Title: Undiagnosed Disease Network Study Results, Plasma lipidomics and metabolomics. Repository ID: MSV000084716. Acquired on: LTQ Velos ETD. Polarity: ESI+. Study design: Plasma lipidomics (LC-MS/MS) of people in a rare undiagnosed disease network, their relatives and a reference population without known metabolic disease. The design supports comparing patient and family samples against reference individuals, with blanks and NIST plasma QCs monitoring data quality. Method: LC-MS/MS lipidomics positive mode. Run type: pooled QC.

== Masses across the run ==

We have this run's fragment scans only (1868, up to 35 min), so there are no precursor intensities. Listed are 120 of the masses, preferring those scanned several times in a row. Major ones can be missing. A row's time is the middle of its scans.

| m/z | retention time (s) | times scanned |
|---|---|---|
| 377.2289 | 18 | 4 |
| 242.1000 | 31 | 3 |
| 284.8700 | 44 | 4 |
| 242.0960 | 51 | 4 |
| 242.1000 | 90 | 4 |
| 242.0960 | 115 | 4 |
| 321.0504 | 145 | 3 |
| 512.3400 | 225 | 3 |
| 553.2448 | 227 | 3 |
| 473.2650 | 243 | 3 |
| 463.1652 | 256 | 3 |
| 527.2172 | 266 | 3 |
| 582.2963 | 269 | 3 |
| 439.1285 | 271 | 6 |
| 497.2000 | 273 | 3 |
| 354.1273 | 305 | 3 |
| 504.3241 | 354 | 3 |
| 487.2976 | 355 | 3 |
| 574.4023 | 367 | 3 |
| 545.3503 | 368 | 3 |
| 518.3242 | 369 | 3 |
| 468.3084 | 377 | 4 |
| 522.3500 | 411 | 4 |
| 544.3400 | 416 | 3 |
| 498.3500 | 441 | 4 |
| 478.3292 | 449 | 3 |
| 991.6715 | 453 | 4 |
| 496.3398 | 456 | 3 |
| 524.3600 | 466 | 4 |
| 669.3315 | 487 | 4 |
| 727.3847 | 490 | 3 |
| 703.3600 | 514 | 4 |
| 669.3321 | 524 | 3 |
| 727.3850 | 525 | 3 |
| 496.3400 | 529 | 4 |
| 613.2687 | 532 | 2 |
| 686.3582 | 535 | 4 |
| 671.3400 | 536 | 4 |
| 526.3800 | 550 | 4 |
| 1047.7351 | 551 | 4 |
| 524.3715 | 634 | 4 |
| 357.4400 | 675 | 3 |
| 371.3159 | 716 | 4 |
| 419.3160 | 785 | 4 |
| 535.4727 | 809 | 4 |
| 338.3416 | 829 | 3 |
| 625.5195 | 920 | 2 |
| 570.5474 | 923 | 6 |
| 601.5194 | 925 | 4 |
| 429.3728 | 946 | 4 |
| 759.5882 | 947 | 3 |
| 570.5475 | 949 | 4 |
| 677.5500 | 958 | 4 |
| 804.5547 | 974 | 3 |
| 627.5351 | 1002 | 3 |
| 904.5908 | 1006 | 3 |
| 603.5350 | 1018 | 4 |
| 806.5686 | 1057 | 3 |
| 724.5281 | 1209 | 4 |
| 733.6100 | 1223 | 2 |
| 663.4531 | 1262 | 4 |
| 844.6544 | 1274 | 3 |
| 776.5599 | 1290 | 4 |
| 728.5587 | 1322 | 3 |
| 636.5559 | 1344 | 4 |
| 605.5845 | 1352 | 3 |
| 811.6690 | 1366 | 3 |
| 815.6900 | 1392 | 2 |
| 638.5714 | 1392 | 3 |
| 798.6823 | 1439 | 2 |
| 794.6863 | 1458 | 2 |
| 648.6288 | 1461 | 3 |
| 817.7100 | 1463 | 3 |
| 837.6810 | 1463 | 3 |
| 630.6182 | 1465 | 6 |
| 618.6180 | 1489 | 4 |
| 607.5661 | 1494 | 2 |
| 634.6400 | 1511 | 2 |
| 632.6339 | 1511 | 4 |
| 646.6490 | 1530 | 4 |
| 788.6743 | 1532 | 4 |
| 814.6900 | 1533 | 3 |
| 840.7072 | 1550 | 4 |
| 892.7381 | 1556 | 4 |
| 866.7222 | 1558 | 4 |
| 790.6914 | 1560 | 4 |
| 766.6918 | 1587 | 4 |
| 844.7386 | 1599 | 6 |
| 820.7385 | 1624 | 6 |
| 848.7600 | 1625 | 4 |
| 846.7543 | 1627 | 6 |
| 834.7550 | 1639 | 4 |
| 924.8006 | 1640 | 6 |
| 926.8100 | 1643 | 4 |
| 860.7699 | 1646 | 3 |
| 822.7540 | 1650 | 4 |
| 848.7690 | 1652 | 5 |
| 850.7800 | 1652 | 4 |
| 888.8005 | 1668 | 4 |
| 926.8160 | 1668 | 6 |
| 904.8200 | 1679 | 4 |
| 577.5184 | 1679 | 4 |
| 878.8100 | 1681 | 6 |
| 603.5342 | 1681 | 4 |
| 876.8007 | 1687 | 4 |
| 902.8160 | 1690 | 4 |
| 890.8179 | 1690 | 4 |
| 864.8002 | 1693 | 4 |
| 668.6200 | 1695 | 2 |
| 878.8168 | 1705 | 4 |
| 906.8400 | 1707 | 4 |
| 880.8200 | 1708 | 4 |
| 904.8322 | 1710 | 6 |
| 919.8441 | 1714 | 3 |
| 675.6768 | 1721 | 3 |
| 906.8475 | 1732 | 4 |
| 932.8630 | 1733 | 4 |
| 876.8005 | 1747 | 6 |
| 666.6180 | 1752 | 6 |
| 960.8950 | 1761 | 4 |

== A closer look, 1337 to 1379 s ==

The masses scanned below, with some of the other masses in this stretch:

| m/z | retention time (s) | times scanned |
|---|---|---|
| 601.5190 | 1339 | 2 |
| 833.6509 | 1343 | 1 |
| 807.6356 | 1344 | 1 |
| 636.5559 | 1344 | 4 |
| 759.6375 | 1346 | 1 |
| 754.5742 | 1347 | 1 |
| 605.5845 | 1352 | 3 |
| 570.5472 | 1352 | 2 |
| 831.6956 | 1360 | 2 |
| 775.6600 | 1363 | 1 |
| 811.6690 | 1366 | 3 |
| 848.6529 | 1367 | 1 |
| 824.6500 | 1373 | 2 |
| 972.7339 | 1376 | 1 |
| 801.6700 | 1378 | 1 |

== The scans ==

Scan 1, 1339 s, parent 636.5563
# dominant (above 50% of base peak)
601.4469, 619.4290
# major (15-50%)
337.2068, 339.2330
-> Best ion formula, uncertain: C39H74NO5+. This scan alone may not settle the call. Much of the strong signal is not assigned to this ion.

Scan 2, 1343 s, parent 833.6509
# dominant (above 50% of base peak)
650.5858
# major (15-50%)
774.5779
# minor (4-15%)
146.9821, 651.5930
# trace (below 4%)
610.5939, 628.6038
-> C47H91N2NaO6P+; most likely C47H91N2O6P as [M+Na]+. No structure assigned. Likely class: Sphingolipids.
Annotated peaks: 146.9821 C2H5NaO4P+; 774.5779 C44H82NNaO6P+ (C3H9N lost)

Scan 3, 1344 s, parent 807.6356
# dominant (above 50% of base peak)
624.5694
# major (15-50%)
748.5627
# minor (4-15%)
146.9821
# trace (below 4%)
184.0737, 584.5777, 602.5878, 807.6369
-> A weak lead: SM 40:2;O2, C45H89N2O6P, [M+Na]+.
Annotated peaks: 146.9821 C2H5NaO4P+; 748.5627 C42H80NNaO6P+ (C3H9N lost); 807.6369 C45H89N2NaO6P+ (precursor)

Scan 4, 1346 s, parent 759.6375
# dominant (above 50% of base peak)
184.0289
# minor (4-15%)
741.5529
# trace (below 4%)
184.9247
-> C43H88N2O6P+; most likely C43H87N2O6P as [M+H]+. No structure assigned. Likely class: Sphingolipids.
Annotated peaks: 184.0289 C8H9O3P+•

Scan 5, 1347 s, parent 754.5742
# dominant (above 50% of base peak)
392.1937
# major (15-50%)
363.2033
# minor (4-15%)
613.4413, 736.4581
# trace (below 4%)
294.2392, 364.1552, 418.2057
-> Best ion formula, uncertain: C43H81NO7P+. This scan alone may not settle the call.

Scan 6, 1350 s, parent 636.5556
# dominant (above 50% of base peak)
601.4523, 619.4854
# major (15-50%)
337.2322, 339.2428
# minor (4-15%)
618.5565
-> Best ion formula, uncertain: C39H74NO5+. This scan alone may not settle the call. Much of the strong signal is not assigned to this ion.

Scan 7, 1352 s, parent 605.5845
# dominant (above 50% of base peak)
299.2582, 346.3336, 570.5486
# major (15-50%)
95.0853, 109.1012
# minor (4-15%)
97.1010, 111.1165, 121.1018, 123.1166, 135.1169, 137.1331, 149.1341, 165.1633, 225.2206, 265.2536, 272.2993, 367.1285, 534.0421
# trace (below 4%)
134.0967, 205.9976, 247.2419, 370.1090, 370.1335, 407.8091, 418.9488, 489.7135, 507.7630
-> Precursor loses H2O + NH3 to 570.5486. Low-mass fragments fit 137.1331 C10H17+, 123.1166 C9H15+, 121.1018 C9H13+, 111.1165 C8H15+, 109.1012 C8H13+, 97.1010 C7H13+, 95.0853 C7H11+. No confident formula. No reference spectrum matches.

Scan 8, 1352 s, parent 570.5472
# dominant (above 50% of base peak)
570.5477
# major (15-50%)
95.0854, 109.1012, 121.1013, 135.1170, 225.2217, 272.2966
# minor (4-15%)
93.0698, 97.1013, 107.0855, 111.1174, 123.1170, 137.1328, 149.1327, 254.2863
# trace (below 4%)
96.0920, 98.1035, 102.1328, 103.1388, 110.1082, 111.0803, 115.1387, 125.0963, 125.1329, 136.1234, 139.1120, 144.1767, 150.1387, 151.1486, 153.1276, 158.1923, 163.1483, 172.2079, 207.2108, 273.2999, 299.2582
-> Best ion formula, uncertain: C35H72NO4+. This scan alone may not settle the call.
Annotated peaks: 93.0698 C7H9+; 95.0854 C7H11+; 97.1013 C7H13+; 107.0855 C8H11+; 109.1012 C8H13+; 111.0803 C7H11O+; 111.1174 C8H15+; 121.1013 C9H13+; 123.1170 C9H15+; 125.0963 C8H13O+; 125.1329 C9H17+; 135.1170 C10H15+; 137.1328 C10H17+; 139.1120 C9H15O+; 149.1327 C11H17+; 151.1486 C11H19+; 153.1276 C10H17O+; 163.1483 C12H19+; 207.2108 C15H27+; 225.2217 C15H29O+; 299.2582 C18H35O3+; 570.5477 C35H72NO4+ (precursor)

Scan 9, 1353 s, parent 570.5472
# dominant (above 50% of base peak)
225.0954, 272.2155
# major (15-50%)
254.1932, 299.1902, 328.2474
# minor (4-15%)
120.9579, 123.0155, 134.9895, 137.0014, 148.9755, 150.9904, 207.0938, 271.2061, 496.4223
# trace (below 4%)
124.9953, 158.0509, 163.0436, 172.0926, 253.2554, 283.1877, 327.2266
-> Best ion formula, uncertain: C35H72NO4+. This scan alone may not settle the call.

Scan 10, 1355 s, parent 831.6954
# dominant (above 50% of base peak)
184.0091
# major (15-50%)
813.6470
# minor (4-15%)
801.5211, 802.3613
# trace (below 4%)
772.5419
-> Best ion formula, uncertain: C47H96N2O7P+. This scan alone may not settle the call.

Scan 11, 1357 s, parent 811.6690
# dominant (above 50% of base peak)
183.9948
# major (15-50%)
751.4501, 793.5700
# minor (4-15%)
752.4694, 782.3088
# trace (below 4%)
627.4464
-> Likely the lipid SM 42:3;O2 (C47H91N2O6P, [M+H]+). This scan alone may not settle the call.

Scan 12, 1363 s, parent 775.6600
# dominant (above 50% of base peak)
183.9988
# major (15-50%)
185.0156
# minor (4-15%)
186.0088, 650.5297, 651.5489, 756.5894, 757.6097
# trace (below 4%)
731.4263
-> Best ion formula, uncertain: C44H90N2O6P+. What was isolated is the M+2 isotope of that ion.

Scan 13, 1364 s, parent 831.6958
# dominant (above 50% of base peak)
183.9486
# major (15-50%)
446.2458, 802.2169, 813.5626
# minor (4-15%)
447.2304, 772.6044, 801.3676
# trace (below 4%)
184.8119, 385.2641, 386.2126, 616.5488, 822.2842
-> Best ion formula, uncertain: C47H96N2O7P+. This scan alone may not settle the call. Much of the strong signal is not assigned to this ion.

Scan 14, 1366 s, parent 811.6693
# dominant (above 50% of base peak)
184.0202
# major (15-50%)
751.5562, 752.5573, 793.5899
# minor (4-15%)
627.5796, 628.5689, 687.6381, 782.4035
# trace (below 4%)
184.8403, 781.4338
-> Best ion formula, uncertain: C47H92N2O6P+. This scan alone may not settle the call.

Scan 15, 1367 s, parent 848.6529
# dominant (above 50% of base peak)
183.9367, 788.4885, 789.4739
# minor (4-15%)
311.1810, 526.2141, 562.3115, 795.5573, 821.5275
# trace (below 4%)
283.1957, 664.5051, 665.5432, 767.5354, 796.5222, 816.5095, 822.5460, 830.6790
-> Best ion formula, uncertain: C50H91NO7P+. This scan alone may not settle the call. Much of the strong signal is not assigned to this ion.

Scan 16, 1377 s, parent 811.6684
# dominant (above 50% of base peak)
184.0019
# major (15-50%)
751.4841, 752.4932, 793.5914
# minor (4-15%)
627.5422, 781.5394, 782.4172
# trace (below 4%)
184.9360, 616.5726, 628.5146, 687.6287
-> Best ion formula, uncertain: C47H92N2O6P+. Another ion of the same compound would help confirm this.

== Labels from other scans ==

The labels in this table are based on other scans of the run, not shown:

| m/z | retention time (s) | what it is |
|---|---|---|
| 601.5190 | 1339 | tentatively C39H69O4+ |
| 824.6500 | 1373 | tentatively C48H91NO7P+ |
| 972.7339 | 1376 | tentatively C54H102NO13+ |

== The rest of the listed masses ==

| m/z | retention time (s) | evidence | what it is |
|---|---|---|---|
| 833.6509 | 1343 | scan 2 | probably C47H91N2O6P [M+Na]+ |
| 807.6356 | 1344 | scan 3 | tentatively SM 40:2;O2, C45H89N2O6P [M+Na]+ |
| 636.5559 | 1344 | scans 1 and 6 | tentatively C39H74NO5+ (the spectrum may be mixed) |
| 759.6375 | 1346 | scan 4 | probably C43H87N2O6P [M+H]+ |
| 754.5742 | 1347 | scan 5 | tentatively C43H81NO7P+ |
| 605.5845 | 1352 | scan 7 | not assigned |
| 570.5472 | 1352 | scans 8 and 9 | tentatively C35H72NO4+ |
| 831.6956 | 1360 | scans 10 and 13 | tentatively C47H96N2O7P+ |
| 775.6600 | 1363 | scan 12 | perhaps an isotope peak of C44H90N2O6P+ |
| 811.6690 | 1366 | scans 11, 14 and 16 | likely SM 42:3;O2, C47H91N2O6P [M+H]+ |
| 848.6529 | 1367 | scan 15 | tentatively C50H91NO7P+ (the spectrum may be mixed) |
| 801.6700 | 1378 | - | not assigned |